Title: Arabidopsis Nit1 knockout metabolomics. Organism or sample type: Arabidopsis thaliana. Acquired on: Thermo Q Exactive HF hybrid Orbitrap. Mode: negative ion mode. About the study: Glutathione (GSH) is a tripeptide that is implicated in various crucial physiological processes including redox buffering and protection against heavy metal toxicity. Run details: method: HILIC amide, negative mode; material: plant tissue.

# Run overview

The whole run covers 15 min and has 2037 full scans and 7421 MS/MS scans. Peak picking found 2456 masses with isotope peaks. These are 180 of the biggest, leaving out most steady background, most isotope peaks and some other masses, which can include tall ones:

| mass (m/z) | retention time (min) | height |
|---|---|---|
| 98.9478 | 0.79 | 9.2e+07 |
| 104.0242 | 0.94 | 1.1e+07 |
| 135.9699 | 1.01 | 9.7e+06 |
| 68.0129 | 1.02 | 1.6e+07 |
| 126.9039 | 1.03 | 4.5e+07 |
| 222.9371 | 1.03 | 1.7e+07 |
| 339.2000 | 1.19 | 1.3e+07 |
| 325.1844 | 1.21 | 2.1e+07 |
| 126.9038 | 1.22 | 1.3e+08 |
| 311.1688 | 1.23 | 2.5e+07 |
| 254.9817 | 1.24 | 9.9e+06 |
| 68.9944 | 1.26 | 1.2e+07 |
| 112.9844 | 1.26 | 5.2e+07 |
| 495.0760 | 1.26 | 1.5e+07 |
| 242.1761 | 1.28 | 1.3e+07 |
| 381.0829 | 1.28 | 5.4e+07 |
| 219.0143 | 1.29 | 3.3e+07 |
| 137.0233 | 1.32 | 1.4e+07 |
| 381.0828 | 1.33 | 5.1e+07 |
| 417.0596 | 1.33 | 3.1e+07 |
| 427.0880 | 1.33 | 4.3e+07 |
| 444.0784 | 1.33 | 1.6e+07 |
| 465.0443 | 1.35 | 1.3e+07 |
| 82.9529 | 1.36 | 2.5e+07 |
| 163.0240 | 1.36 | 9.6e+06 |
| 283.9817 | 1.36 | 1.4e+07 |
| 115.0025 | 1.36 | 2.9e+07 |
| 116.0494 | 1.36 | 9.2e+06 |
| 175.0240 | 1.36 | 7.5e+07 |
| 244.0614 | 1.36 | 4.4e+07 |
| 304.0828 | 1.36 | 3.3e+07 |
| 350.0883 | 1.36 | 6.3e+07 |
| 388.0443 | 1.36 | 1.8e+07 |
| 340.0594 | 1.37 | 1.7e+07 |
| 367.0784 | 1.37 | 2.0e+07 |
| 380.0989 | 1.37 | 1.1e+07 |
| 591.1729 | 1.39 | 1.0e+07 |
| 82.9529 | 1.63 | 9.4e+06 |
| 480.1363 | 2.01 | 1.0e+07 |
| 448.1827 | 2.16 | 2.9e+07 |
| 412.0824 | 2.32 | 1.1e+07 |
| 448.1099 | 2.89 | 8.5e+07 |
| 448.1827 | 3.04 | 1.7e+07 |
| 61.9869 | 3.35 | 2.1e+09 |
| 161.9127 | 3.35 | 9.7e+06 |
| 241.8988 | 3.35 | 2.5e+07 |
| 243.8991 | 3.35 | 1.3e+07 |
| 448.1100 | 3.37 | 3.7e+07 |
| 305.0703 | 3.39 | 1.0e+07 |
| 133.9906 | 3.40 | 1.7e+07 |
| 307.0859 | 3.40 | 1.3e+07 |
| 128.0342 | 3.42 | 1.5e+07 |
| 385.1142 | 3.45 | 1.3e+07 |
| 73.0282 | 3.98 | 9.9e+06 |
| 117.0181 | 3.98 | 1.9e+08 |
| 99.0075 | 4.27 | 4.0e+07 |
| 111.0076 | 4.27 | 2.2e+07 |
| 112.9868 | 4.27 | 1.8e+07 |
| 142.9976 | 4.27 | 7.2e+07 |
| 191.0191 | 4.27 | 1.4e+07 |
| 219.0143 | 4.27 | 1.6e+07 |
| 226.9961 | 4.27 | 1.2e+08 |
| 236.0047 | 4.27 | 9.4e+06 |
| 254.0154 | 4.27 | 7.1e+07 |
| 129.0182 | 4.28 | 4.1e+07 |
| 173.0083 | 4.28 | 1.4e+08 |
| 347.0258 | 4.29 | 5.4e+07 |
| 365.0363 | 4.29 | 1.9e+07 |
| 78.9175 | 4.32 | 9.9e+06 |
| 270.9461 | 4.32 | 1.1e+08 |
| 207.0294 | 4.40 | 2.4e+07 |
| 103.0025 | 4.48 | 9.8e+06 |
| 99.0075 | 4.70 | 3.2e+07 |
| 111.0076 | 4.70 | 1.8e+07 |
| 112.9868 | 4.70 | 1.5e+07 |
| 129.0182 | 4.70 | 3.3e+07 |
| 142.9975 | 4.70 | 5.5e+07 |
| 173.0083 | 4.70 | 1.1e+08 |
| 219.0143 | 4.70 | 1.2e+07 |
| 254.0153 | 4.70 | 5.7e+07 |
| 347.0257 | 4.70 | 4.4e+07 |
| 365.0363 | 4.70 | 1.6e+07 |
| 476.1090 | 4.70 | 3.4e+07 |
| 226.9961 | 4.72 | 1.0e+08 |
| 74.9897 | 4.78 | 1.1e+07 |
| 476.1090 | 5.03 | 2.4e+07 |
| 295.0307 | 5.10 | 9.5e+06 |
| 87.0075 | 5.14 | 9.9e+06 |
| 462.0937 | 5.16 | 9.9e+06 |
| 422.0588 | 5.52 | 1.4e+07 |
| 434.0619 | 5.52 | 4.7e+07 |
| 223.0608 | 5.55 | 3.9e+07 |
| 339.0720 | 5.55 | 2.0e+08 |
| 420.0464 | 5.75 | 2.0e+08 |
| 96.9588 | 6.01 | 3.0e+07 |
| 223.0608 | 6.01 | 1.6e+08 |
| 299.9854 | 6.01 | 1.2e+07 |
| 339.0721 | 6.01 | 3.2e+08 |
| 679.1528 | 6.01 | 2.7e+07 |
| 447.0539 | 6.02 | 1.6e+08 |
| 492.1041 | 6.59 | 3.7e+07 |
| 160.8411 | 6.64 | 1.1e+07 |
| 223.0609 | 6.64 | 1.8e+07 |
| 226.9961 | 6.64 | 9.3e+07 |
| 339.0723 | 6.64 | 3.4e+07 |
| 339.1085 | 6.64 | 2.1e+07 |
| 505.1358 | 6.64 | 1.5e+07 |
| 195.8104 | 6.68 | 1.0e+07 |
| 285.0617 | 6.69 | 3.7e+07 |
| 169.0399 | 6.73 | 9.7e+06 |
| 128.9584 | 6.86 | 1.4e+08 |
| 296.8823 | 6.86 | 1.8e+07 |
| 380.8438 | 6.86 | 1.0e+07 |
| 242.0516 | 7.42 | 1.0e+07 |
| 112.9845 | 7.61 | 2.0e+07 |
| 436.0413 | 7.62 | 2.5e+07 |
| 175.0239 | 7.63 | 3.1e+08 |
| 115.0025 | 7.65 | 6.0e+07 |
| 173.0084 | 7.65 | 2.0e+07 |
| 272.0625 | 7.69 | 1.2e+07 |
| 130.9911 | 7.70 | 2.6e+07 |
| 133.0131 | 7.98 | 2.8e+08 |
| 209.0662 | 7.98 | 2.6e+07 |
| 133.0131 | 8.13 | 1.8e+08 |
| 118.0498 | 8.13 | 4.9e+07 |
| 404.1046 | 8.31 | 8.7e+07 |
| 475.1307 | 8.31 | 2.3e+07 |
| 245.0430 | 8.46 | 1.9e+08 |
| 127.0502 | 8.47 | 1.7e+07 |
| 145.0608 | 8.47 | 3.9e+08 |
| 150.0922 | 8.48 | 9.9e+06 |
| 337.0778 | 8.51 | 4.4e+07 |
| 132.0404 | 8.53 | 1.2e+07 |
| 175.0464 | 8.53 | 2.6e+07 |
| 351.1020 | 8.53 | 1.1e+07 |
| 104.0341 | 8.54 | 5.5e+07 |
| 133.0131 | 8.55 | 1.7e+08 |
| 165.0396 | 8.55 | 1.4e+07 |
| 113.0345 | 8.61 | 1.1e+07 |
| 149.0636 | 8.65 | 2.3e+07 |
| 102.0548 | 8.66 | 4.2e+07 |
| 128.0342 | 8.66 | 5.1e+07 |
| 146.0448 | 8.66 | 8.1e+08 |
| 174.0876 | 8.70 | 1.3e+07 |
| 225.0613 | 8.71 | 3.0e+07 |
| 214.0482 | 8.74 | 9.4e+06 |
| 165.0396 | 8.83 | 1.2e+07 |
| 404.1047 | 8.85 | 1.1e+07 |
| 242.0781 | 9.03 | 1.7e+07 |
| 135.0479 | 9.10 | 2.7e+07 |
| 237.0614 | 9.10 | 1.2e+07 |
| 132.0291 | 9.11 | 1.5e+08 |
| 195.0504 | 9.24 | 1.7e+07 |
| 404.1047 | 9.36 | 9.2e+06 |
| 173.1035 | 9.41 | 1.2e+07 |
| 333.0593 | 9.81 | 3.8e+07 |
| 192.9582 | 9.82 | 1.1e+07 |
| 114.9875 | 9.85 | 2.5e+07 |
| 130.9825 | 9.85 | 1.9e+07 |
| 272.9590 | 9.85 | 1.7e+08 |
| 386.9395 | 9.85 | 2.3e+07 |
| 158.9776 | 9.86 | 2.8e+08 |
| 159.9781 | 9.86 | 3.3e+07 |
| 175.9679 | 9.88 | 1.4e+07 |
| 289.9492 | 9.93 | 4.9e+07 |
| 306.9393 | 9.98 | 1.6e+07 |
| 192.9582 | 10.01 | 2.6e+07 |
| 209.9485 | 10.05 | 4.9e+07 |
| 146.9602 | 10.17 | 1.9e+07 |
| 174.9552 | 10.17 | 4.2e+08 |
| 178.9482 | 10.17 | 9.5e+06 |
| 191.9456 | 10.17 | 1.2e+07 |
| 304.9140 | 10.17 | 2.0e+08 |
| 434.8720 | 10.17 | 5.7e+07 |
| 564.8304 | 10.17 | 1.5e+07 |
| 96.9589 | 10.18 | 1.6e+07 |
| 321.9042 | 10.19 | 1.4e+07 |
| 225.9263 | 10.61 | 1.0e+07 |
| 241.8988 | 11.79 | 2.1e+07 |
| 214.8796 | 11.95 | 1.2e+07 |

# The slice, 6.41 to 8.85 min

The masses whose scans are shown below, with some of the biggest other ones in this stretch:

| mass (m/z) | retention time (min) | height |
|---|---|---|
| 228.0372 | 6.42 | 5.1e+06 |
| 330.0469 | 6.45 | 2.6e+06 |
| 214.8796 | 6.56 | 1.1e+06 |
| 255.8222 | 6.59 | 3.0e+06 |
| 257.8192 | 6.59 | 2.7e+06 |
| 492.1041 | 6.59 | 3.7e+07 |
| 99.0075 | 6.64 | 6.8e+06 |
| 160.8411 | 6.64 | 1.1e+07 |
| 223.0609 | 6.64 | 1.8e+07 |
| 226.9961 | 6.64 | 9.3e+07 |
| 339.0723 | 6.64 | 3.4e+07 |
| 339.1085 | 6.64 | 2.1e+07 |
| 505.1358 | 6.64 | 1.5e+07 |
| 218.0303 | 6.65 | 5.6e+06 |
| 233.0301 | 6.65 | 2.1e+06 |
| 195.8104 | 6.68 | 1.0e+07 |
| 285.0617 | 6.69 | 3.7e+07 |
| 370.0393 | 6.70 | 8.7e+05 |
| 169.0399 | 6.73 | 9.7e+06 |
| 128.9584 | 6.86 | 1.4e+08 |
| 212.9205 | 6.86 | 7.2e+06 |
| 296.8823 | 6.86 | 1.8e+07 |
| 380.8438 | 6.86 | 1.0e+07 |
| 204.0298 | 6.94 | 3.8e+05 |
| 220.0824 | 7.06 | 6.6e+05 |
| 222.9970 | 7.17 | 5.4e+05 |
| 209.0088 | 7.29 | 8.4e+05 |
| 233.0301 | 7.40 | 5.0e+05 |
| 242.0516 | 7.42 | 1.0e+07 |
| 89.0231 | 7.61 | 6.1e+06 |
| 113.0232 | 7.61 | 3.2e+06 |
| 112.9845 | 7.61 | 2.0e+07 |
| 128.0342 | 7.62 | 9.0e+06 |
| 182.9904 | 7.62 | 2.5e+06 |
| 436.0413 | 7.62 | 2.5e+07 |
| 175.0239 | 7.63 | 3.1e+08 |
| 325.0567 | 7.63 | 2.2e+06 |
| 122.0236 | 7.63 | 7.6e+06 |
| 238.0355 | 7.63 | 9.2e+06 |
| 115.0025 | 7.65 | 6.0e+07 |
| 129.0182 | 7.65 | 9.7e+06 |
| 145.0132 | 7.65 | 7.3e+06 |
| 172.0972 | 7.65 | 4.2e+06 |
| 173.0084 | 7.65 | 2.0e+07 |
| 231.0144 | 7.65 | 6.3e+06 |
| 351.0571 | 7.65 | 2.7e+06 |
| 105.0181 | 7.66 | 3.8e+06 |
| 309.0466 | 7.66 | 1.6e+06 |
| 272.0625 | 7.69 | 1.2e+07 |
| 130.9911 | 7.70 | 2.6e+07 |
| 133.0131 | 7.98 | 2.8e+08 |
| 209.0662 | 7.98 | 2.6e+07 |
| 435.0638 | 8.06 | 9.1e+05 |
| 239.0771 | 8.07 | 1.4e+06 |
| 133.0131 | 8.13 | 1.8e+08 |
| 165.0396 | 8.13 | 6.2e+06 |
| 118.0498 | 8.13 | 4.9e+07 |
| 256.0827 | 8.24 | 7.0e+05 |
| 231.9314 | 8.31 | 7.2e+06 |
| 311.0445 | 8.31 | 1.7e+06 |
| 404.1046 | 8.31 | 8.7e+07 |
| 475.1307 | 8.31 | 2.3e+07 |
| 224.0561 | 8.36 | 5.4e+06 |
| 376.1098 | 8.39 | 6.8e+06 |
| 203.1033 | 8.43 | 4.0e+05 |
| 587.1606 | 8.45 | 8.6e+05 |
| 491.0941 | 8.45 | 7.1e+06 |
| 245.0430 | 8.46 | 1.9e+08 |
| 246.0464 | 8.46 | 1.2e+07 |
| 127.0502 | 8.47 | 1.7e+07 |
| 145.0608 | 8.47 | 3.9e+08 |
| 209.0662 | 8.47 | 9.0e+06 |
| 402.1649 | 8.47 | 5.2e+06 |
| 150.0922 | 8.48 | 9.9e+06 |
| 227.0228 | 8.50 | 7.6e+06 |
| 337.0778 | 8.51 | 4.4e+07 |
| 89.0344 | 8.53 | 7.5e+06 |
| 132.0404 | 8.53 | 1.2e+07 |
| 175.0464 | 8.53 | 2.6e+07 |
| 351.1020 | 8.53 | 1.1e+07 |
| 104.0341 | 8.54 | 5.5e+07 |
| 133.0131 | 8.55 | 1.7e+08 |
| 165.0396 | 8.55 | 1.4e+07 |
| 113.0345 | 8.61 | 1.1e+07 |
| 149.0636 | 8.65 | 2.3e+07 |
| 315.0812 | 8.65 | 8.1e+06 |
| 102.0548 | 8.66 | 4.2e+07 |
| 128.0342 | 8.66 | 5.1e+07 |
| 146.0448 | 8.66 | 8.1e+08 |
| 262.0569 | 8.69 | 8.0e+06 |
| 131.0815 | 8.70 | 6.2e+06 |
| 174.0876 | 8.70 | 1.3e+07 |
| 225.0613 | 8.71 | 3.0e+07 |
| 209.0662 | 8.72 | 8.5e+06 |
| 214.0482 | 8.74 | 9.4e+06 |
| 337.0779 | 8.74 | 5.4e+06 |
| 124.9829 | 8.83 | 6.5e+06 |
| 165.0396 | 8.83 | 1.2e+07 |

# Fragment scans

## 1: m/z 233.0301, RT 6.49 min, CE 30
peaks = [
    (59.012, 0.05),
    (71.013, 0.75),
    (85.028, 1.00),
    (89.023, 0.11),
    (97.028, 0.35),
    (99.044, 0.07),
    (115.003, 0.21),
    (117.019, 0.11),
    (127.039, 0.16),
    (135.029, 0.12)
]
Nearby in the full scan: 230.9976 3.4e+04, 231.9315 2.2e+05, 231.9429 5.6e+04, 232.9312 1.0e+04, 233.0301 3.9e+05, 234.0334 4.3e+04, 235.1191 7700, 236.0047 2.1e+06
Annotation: C8H9O8-; most likely C8H10O8 as [M-H]-. No structure assigned. (p = 0.98).
Peaks:
  59.012: C2H3O2-
  71.013: C3H3O2-
  85.028: C4H5O2-
  89.023: C3H5O3-
  97.028: C5H5O2-
  99.044: C5H7O2-
  115.003: C4H3O4-
  117.019: C4H5O4-
  127.039: C6H7O3-
  135.029: C4H7O5- (C4H2O3 lost)

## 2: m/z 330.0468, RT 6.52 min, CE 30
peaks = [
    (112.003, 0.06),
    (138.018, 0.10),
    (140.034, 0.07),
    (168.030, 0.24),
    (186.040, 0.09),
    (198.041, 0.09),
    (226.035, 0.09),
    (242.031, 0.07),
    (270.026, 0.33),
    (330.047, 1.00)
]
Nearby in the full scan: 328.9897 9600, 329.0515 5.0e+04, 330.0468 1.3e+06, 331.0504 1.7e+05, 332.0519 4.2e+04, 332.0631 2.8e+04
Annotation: Unassigned.

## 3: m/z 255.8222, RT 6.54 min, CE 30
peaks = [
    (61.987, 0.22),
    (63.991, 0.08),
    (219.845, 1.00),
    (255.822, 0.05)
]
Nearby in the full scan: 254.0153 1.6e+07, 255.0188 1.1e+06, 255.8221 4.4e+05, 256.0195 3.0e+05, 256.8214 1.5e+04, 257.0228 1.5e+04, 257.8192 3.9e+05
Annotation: Reads as inorganic or metal-containing ion. (p = 0.80)

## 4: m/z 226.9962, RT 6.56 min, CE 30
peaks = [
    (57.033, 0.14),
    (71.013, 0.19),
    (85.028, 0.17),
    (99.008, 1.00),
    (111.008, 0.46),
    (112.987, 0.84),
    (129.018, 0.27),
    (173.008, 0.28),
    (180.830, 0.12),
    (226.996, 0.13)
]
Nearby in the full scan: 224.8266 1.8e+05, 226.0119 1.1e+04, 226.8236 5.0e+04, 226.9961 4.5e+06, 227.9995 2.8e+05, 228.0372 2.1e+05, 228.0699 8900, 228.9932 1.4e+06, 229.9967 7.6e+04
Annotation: C6H8ClO7-; most likely C6H9ClO7 as [M-H]-. No structure assigned. (p = 0.81).
Peaks:
  57.033: C3H5O-
  71.013: C3H3O2-
  85.028: C4H5O2-
  99.008: C4H3O3-
  111.008: C5H3O3-
  112.987: C4HO4-
  129.018: C5H5O4- (CH3ClO3 lost)
  173.008: C6H5O6-
  226.996: C6H8ClO7- (precursor)
Candidates, with the chance of each:
  O=C1OC(C(O)CO)C2(O)OC12O as [M+Cl]- (0.08)
  5-[(1S)-1,2-dihydroxyethyl]-4-hydroperoxyoxolane-2,3-dione, O=C1OC(C(O)CO)C(OO)C1=O as [M+Cl]- (0.07)
  5-[(1S)-1,2-dihydroxyethyl]-3,3-dihydroxyoxolane-2,4-dione, O=C1OC(C(O)CO)C(=O)C1(O)O as [M+Cl]- (0.06)
  O=C(O)C(O)C(O)C(Cl)C(O)C(=O)O as [M-H]- (in silico) (0.04)
  not listed (0.75)

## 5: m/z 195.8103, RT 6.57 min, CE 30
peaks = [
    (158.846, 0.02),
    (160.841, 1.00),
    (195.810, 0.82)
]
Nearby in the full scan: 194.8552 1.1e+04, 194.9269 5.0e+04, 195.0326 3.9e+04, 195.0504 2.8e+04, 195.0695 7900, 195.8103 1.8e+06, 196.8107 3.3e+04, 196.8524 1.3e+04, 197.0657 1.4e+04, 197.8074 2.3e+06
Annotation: Reads as inorganic or metal-containing ion. (p = 0.80)

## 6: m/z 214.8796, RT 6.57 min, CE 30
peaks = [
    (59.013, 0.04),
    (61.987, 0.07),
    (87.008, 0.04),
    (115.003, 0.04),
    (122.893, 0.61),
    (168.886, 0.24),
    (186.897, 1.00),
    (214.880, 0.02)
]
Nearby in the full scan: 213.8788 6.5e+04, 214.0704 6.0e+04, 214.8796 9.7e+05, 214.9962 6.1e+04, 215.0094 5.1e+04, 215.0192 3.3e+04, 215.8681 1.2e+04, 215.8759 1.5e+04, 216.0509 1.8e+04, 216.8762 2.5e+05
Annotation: Reads as inorganic or metal-containing ion. (p = 0.80)

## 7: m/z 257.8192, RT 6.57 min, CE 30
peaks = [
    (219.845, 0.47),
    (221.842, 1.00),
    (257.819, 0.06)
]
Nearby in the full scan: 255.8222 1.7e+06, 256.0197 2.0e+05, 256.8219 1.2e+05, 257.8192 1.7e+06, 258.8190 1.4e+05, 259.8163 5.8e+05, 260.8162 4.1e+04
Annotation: Reads as inorganic or metal-containing ion. A better scan would help confirm this. (p = 0.78)

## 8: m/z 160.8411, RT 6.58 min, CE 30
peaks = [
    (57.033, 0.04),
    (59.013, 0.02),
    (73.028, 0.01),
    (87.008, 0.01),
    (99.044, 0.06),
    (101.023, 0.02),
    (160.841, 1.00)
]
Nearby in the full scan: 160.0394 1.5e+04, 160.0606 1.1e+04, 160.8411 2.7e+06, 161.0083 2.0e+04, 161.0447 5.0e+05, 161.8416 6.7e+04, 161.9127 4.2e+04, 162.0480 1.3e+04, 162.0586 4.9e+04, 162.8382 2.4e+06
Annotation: No annotation.

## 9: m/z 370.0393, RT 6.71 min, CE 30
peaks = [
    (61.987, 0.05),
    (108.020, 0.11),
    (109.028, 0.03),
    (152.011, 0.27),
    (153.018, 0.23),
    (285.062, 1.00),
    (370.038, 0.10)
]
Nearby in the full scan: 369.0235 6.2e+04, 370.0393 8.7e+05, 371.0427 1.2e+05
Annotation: Candidate ion formulas, none certain: C18H12NO6S- 0.18.

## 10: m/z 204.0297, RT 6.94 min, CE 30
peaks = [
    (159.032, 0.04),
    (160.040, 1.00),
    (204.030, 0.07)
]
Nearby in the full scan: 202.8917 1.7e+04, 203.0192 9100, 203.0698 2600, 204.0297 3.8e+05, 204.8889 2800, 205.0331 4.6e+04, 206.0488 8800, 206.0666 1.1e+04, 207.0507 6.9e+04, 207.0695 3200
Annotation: C10H6NO4-; most likely C10H7NO4 as [M-H]-. No structure assigned. (p = 0.99).
Peaks:
  160.040: C9H6NO2- (CO2 lost)
  204.030: C10H6NO4- (precursor)

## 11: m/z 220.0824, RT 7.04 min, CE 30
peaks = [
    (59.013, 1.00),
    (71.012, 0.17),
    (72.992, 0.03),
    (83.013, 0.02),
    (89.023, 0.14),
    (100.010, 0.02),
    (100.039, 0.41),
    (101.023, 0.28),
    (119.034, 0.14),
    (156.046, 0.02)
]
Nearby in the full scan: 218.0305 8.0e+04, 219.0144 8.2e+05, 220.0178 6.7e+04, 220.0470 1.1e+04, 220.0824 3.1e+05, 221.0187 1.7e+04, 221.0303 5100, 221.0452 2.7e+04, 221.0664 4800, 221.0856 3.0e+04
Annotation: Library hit: N-acetylglucosamine; C8H15NO6; [M-H]-; CC(O)=NC1C(O)OC(CO)C(O)C1O. Could also be N-Acetyl-D-Mannosamine (CC(=O)NC(C=O)C(O)C(O)C(O)CO). (Organic oxygen compounds / Organooxygen compounds).
Peaks:
  59.013: C2H3O2-
  71.012: C3H3O2-
  72.992: C2HO3-
  83.013: C4H3O2-
  89.023: C3H5O3-
  100.039: C4H6NO2-
  101.023: C4H5O3-
  119.034: C4H7O4-

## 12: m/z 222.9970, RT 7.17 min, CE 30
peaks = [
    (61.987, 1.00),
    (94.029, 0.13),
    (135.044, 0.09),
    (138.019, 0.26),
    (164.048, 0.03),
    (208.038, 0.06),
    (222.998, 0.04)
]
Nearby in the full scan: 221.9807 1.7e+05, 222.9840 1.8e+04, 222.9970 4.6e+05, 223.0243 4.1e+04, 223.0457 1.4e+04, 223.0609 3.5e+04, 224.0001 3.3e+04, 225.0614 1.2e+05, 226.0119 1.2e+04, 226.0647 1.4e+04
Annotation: Best ion formula, uncertain: C6H4N2NaO6-. This ion alone may not settle the call. (p = 0.76)

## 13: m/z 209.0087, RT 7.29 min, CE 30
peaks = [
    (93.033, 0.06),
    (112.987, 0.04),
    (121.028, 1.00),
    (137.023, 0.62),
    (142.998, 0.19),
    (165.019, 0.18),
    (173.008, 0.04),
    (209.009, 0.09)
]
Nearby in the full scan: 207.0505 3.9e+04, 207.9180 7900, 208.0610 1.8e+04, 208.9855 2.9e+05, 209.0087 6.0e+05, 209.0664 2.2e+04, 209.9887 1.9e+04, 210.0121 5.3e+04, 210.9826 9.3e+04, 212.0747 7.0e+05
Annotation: C9H5O6-; most likely C9H6O6 as [M-H]-. No structure assigned. (p = 1.00).
Peaks:
  93.033: C6H5O-
  112.987: C4HO4- (C5H4O2 lost)
  121.028: C7H5O2- (C2O4 lost)
  137.023: C7H5O3- (C2O3 lost)
  142.998: C5H3O5- (C4H2O lost)
  165.019: C8H5O4- (CO2 lost)
  209.009: C9H5O6- (precursor)
Candidates for C9H6O6 [M-H]-, with the chance of each:
  Trimesic acid, O=C(O)c1cc(C(=O)O)cc(C(=O)O)c1 (0.17)
  1,2,4-Benzenetricarboxylic acid, O=C(O)c1ccc(C(=O)O)c(C(=O)O)c1 (0.10)
  5-[(E)-2-carboxyethenyl]-6-oxopyran-2-carboxylic acid, O=C(O)C=Cc1ccc(C(=O)O)oc1=O (0.07)
  Hemimellitic acid, O=C(O)c1cccc(C(=O)O)c1C(=O)O (0.05)
  not listed (0.61)

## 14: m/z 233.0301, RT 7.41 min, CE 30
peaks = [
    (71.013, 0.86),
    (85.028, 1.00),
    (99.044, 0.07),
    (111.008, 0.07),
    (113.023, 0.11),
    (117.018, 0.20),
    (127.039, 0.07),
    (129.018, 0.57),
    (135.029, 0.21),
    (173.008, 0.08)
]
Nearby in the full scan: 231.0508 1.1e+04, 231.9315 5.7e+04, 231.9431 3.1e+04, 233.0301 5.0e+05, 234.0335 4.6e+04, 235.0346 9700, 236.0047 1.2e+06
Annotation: C8H9O8-; most likely C8H10O8 as [M-H]-. No structure assigned. (p = 0.95).
Peaks:
  71.013: C3H3O2-
  85.028: C4H5O2-
  99.044: C5H7O2-
  111.008: C5H3O3-
  113.023: C5H5O3-
  117.018: C4H5O4-
  127.039: C6H7O3-
  129.018: C5H5O4-
  135.029: C4H7O5- (C4H2O3 lost)
  173.008: C6H5O6- (C2H4O2 lost)

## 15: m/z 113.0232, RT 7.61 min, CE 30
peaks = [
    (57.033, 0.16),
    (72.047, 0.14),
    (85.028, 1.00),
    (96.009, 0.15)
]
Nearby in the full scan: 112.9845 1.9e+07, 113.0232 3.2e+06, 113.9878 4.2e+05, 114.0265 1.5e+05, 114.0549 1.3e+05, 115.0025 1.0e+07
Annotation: C5H5O3-; most likely C5H6O3 as [M-H]-. No structure assigned. (p = 0.74) The spectrum may be mixed.
Peaks:
  57.033: C3H5O- (C2O2 lost)
  85.028: C4H5O2- (CO lost)

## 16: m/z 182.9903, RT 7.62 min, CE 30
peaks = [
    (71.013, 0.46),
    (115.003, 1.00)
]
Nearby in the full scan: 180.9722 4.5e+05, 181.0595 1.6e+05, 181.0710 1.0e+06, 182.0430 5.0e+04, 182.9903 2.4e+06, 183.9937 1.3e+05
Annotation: Best ion formula, uncertain: C5H4NaO6-. This ion alone may not settle the call. (p = 0.69).
Peaks:
  71.013: C3H3O2-
  115.003: C4H3O4- (CHNaO2 lost)

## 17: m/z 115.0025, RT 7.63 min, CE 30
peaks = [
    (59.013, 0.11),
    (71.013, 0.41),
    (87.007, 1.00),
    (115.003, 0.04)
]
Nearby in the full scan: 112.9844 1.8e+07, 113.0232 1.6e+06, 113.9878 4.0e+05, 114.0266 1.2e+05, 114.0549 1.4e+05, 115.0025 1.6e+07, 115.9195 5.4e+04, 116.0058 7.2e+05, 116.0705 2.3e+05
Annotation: Neutral losses: CO to 87.007, CO2 to 71.013.

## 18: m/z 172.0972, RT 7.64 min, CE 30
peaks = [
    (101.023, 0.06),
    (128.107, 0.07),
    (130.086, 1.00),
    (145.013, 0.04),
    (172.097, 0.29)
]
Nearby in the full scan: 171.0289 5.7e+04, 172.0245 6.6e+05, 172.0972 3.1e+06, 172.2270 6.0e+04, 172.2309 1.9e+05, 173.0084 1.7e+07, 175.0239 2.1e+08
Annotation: C8H14NO3-; most likely C8H15NO3 as [M-H]-. No structure assigned. (p = 0.79). Likely class: Carboxylic acids and derivatives.
Peaks:
  101.023: C4H5O3- (C4H9N lost)
  128.107: C7H14NO- (CO2 lost)
  130.086: C6H12NO2- (C2H2O lost)
  172.097: C8H14NO3- (precursor)
Candidates for C8H15NO3 [M-H]-, with the chance of each:
  N-acetyl-l-leucine, CC(=O)NC(CC(C)C)C(=O)O (0.18)
  N-Acetyl-allo-isoleucine, CCC(C)C(NC(C)=O)C(=O)O (0.08)
  6-Acetamidohexanoic acid, CC(=O)NCCCCCC(=O)O (0.06)
  not listed (0.68)

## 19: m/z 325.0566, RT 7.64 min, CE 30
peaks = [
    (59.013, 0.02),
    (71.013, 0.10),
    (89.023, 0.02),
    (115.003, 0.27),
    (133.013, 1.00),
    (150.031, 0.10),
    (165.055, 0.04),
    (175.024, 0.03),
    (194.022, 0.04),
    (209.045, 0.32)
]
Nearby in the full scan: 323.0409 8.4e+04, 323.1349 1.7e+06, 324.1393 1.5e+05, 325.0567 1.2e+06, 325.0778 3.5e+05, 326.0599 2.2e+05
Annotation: Composition C14H13O9-; not identified further. (p = 1.00). Likely class: Cinnamic acids and derivatives.
Peaks:
  71.013: C3H3O2-
  115.003: C4H3O4-
  133.013: C4H5O5-
  150.031: C8H6O3-•
  165.055: C9H9O3-

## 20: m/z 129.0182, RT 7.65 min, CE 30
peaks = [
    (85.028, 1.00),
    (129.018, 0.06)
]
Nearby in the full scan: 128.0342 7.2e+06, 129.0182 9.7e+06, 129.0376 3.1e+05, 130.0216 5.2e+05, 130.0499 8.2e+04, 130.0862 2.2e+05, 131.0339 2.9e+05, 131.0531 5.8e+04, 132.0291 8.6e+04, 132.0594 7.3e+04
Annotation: Neutral losses: CO2 to 85.028.

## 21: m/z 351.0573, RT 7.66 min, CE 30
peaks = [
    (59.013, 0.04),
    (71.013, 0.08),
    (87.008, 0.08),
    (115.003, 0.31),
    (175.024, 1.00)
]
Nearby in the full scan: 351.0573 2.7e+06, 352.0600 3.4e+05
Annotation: Composition C12H15O12-; not identified further. (p = 1.00). Likely class: Dihydrofurans.
Peaks:
  59.013: C2H3O2-
  71.013: C3H3O2-
  87.008: C3H3O3-
  115.003: C4H3O4-
  175.024: C6H7O6-

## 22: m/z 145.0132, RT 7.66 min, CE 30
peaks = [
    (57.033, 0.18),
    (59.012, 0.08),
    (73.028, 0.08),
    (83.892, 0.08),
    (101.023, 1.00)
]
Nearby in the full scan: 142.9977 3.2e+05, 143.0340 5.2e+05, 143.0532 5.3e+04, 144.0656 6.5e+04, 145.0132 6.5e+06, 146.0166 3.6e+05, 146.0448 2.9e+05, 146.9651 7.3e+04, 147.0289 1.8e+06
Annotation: Composition C5H5O5-; not identified further. (p = 1.00).
Peaks:
  57.033: C3H5O- (C2O4 lost)
  59.012: C2H3O2- (C3H2O3 lost)
  73.028: C3H5O2- (C2O3 lost)
  101.023: C4H5O3- (CO2 lost)

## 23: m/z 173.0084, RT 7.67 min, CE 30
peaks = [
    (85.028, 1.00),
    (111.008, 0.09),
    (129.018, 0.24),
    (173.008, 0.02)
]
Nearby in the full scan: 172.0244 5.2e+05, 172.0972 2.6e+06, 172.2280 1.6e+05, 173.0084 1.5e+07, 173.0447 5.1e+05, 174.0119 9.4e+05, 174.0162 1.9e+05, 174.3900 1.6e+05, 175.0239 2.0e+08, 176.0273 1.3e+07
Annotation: [M-H]- of C6H6O6, probably Aconitic acid, O=C(O)C=C(CC(=O)O)C(=O)O. (p = 0.88). Likely class: Carboxylic acids and derivatives.
Peaks:
  85.028: C4H5O2- (C2O4 lost)
  111.008: C5H3O3- (CH2O3 lost)
  129.018: C5H5O4- (CO2 lost)
  173.008: C6H5O6- (precursor)
Candidates for C6H6O6 [M-H]-, with the chance of each:
  Aconitic acid, O=C(O)C=C(CC(=O)O)C(=O)O (0.88)
  not listed (0.12)

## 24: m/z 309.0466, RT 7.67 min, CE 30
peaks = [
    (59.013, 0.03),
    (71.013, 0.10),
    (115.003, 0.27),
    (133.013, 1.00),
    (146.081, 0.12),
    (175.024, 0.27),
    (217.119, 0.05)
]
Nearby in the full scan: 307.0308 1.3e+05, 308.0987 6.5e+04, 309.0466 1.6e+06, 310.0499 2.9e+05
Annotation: Best ion formula, uncertain: C10H13O11-. (p = 0.66).
Peaks:
  71.013: C3H3O2-
  115.003: C4H3O4-
  133.013: C4H5O5-
  175.024: C6H7O6-

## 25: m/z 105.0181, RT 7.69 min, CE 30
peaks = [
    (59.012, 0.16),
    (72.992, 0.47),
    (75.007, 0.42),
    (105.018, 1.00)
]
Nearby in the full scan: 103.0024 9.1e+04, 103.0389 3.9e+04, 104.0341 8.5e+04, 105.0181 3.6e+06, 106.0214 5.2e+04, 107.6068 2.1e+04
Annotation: Best ion formula, uncertain: C3H5O4-. (p = 0.85).
Peaks:
  59.012: C2H3O2- (CH2O2 lost)
  72.992: C2HO3- (CH4O lost)
  75.007: C2H3O3- (CH2O lost)
  105.018: C3H5O4- (precursor)

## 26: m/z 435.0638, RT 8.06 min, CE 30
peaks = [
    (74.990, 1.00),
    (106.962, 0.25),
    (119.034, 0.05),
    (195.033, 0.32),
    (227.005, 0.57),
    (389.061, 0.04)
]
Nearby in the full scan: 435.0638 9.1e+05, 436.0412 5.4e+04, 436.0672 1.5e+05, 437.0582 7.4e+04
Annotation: Composition C13H23O12S2-; not identified further. (p = 0.95). Likely class: Organooxygen compounds.
Peaks:
  74.990: C2H3OS-
  106.962: C2H3OS2-
  119.034: C4H7O4-
  195.033: C6H11O5S-

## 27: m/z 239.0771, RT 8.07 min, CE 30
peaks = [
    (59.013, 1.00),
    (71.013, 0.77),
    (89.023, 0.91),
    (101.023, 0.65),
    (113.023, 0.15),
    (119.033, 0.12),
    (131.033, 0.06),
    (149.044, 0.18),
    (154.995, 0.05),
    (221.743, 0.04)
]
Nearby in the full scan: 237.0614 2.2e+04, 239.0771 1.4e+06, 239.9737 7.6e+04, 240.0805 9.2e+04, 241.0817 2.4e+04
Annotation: Composition C8H15O8-; not identified further. (p = 0.99).
Peaks:
  59.013: C2H3O2-
  71.013: C3H3O2-
  89.023: C3H5O3-
  101.023: C4H5O3-
  113.023: C5H5O3-
  119.033: C4H7O4-
  131.033: C5H7O4-
  149.044: C5H9O5- (C3H6O3 lost)
Candidates for C8H16O8 [M-H]-, with the chance of each:
  2-(2,2-dihydroxyethoxy)-6-(hydroxymethyl)oxane-3,4,5-triol, OCC1OC(OCC(O)O)C(O)C(O)C1O (0.11)
  glycero-galacto-Octulose, OCC(O)C1OC(O)(CO)C(O)C(O)C1O (0.06)
  2-(1,2-dihydroxyethoxy)-6-(hydroxymethyl)oxane-3,4,5-triol, OCC(O)OC1OC(CO)C(O)C(O)C1O (0.05)
  6-(1,2,3-trihydroxypropyl)oxane-2,3,4,5-tetrol, OCC(O)C(O)C1OC(O)C(O)C(O)C1O (0.04)
  not listed (0.74)

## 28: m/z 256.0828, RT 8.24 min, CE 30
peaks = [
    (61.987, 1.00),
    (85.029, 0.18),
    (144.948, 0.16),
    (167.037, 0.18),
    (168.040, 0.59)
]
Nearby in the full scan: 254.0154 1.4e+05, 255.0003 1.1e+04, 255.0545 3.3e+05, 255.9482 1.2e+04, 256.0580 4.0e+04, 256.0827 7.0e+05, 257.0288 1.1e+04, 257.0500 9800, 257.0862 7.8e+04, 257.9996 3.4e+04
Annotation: Best ion formula, uncertain: C11H14NO6-. Possibly formed in the source. (p = 0.90).
Peaks:
  85.029: C4H5O2-
  168.040: C8H8O4-•

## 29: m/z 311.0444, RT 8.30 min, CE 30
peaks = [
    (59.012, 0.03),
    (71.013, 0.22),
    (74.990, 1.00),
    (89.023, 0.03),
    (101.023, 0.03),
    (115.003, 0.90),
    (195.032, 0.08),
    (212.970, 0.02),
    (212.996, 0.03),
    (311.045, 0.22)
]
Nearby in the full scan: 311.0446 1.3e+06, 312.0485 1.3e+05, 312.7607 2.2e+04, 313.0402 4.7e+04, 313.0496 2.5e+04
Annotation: C10H15O9S-; most likely C10H16O9S as [M-H]-. No structure assigned. (p = 0.97).
Peaks:
  71.013: C3H3O2-
  74.990: C2H3OS-
  115.003: C4H3O4-
  195.032: C6H11O5S-
Candidates for C10H16O9S [M-H]-, with the chance of each:
  O=C(O)CC(SC1OC(CO)C(O)C(O)C1O)C(=O)O (in silico) (0.22)
  not listed (0.78)

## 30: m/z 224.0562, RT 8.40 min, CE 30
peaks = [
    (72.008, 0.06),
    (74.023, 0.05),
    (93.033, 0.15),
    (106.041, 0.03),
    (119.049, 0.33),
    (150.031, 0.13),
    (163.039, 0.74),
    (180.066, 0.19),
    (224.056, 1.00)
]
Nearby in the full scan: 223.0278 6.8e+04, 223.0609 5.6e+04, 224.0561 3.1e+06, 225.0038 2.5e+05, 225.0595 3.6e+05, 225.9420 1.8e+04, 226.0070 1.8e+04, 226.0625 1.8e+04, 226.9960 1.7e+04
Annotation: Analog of Tyrosine (NC(Cc1ccc(O)cc1)C(=O)O); mass difference +43.9898, +CO2. Likely C10H11NO5, observed as [M-H]-. Suggests a carboxyl group added. The link is tentative.
Peaks:
  72.008: C2H2NO2-
  74.023: C2H4NO2-
  93.033: C6H5O-
  119.049: C8H7O-
  150.031: C8H6O3-•
  163.039: C9H7O3- (CH3NO2 lost)
  180.066: C9H10NO3- (CO2 lost)
  224.056: C10H10NO5- (precursor)

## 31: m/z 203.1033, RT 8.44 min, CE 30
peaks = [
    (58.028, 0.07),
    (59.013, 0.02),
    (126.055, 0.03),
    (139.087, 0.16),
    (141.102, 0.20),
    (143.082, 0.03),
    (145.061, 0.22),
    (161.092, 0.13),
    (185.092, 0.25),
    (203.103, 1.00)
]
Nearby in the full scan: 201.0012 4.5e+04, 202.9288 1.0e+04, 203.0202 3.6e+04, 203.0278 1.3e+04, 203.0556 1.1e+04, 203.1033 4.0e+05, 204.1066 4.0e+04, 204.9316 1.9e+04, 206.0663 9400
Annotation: Composition C8H15N2O4-; not identified further. (p = 1.00). Likely class: Carboxylic acids and derivatives.
Peaks:
  58.028: C2H4NO-
  59.013: C2H3O2-
  126.055: C6H8NO2- (C2H7NO2 lost)
  139.087: C7H11N2O- (CH2O2 + H2O lost)
  141.102: C7H13N2O- (CH2O3 lost)
  143.082: C6H11N2O2- (C2H4O2 lost)
  145.061: C5H9N2O3- (C3H6O lost)
  161.092: C6H13N2O3- (C2H2O lost)
  185.092: C8H13N2O3- (H2O lost)
  203.103: C8H15N2O4- (precursor)

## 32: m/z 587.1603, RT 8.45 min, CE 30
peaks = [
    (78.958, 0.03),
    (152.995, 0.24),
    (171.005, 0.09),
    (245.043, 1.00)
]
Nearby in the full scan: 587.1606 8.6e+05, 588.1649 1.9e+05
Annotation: Candidate ion formulas, none certain: C18H36O19P- 0.55; C29H33O9P2- 0.23; C19H32N4O15P- 0.12. Assuming C18H36O19P-: fragment formulas: 245.043 C13H9O5-, 171.005 C3H8O6P-, 152.995 C3H6O5P-.

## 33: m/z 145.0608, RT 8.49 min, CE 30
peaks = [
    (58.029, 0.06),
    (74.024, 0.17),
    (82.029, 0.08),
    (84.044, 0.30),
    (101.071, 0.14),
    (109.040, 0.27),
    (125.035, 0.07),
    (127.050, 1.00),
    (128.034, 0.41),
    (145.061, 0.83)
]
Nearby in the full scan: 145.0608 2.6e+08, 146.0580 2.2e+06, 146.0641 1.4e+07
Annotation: Putatively Glutamine (C5H10N2O3, [M-H]-): NC(=O)CCC(N)C(=O)O The spectrum does not separate it from Ala-gly (CC(N)C(=O)NCC(=O)O). (Organic acids and derivatives > Carboxylic acids and derivatives).
Peaks:
  58.029: C2H4NO- (C3H5NO2 lost)
  74.024: C2H4NO2- (C3H5NO lost)
  84.044: C4H6NO- (CH3NO2 lost)
  101.071: C4H9N2O- (CO2 lost)
  109.040: C5H5N2O- (2 H2O lost)
  127.050: C5H7N2O2- (H2O lost)
  128.034: C5H6NO3- (NH3 lost)
  145.061: C5H9N2O3- (precursor)

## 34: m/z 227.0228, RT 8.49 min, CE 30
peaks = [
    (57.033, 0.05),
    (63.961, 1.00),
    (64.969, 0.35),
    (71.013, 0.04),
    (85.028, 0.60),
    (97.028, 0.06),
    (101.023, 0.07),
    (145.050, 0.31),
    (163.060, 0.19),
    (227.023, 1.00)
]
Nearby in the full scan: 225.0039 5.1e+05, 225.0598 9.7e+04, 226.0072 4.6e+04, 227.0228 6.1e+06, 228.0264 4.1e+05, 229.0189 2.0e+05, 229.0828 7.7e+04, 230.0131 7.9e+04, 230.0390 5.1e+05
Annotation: Neutral losses: C6H10O5 to 64.969. Candidate ion formulas, none certain: C6H11O7S- 0.82; C7H7N4O3S- 0.15. Assuming C6H11O7S-: assigned ions: 163.060 C6H11O5-, 145.050 C6H9O4-, 101.023 C4H5O3-, 97.028 C5H5O2-, 85.028 C4H5O2-, 71.013 C3H3O2-, 64.969 HO2S-, 57.033 C3H5O-.

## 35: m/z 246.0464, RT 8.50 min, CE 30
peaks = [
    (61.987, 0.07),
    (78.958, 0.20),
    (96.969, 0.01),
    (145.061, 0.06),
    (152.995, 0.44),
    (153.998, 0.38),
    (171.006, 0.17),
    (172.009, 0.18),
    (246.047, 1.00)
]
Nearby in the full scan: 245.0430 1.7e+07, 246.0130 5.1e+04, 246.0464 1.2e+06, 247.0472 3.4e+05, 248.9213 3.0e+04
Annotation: Composition C6H14O8P-; not identified further. What was isolated is the M+1 isotope of that ion. (p = 0.98)

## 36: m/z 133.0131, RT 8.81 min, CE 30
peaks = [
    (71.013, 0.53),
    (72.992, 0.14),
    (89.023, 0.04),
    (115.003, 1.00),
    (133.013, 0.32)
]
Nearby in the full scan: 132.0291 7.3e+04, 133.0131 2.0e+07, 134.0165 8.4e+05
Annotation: Composition C4H5O5-; not identified further. (p = 0.92).
Peaks:
  71.013: C3H3O2- (CH2O3 lost)
  72.992: C2HO3- (C2H4O2 lost)
  89.023: C3H5O3- (CO2 lost)
  115.003: C4H3O4- (H2O lost)
  133.013: C4H5O5- (precursor)

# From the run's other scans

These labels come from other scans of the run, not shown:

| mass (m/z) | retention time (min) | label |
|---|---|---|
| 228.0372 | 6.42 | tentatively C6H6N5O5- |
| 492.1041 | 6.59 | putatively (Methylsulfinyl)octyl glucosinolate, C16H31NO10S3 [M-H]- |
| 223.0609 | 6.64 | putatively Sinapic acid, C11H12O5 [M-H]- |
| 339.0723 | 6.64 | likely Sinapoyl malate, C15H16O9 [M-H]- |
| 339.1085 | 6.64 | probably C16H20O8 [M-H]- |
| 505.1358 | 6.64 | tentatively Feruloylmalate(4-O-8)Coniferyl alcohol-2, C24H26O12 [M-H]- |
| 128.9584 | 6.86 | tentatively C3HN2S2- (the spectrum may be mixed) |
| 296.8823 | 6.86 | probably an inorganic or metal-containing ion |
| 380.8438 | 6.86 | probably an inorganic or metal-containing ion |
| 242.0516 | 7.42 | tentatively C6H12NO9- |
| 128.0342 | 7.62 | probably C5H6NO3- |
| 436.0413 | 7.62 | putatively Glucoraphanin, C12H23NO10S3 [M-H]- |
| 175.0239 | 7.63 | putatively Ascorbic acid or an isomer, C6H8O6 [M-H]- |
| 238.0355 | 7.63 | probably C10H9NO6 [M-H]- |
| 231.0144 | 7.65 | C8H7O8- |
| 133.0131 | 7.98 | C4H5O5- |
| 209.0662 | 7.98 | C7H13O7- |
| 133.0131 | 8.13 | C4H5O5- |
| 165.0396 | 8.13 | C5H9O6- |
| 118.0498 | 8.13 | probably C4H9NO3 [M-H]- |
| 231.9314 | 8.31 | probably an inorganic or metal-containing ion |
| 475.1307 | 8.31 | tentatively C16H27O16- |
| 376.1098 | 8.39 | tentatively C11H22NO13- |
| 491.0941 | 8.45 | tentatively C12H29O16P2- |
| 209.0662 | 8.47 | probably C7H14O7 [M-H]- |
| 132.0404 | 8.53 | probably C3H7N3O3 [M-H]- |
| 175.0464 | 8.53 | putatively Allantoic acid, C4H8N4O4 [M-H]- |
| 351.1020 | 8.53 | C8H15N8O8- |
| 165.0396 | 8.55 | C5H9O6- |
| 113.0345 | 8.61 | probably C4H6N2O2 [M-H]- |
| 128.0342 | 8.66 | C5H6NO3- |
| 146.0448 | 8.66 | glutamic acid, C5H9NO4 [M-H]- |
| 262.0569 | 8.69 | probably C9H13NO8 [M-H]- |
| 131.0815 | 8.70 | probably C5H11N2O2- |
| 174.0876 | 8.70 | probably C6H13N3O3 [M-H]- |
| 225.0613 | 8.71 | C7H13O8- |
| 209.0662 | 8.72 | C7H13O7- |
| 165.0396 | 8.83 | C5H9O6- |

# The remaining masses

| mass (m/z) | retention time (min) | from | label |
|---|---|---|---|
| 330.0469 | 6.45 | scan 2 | unassigned |
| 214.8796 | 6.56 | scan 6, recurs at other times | probably an inorganic or metal-containing ion (perhaps background, or a peak's tail) |
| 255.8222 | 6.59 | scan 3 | probably an inorganic or metal-containing ion |
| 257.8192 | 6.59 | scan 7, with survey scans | probably an isotope peak of 255.8222 |
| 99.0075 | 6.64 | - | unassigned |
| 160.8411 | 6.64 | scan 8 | unassigned |
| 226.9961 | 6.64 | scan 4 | probably C6H9ClO7 [M-H]- |
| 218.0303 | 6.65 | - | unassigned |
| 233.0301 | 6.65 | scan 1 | probably C8H10O8 [M-H]- |
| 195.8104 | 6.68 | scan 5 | probably an inorganic or metal-containing ion |
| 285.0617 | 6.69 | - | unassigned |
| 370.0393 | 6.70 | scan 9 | unassigned |
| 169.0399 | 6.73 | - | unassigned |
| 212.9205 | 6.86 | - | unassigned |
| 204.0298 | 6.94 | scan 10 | probably C10H7NO4 [M-H]- |
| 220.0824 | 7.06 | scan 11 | putatively N-acetylglucosamine or an isomer, C8H15NO6 [M-H]- |
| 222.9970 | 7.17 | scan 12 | tentatively C6H4N2NaO6- |
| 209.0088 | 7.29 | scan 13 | probably C9H6O6 [M-H]- |
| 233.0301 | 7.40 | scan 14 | probably C8H10O8 [M-H]- |
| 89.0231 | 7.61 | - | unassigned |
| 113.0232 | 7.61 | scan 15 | probably C5H6O3 [M-H]- (the spectrum may be mixed) |
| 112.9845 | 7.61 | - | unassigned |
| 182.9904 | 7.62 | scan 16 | tentatively C5H4NaO6- |
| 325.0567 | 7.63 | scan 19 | C14H13O9- |
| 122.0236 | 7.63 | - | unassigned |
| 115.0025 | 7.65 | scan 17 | unassigned |
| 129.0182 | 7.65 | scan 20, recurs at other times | unassigned (perhaps background, or a peak's tail) |
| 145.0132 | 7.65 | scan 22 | C5H5O5- |
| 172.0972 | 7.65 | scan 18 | probably C8H15NO3 [M-H]- |
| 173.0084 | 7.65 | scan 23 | likely Aconitic acid, C6H6O6 [M-H]- |
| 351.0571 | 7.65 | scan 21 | C12H15O12- |
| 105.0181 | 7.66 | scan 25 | tentatively C3H5O4- |
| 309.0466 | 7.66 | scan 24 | tentatively C10H13O11- |
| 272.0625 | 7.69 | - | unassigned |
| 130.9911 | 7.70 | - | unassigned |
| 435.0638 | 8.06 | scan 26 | C13H23O12S2- |
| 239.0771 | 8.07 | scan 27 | C8H15O8- |
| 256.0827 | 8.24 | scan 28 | tentatively C11H14NO6- |
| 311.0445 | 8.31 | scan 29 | probably C10H16O9S [M-H]- |
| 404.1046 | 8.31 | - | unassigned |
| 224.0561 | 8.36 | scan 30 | probably C10H11NO5 [M-H]- |
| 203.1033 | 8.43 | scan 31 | C8H15N2O4- |
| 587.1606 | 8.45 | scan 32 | unassigned |
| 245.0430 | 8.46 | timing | probably [M+Cl]- of the molecule that gives 209.0662 (C7H14O7) |
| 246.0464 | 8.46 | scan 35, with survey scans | probably an isotope peak of 245.0430 |
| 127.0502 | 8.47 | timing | probably [M-H-H2O]- of the molecule that gives 145.0608 (putatively Glutamine or an isomer) |
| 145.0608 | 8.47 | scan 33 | putatively Glutamine or an isomer, C5H10N2O3 [M-H]- |
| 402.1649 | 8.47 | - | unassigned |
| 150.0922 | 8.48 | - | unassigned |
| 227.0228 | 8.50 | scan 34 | unassigned |
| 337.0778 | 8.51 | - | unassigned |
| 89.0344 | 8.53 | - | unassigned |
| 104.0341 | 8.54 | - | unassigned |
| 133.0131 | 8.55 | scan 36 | C4H5O5- |
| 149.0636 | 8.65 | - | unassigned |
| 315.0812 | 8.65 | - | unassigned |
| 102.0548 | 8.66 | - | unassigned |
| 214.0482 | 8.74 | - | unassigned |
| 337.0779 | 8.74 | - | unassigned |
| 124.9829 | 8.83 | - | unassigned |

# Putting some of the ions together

- At 8.47 min, 2 masses probably come from one molecule, putatively Glutamine or an isomer (C5H10N2O3): 145.0608 [M-H]- and 127.0502 [M-H-H2O]-.
- At 8.47 min, 2 masses probably come from one molecule, C7H14O7: 209.0662 [M-H]- and 245.0430 [M+Cl]-.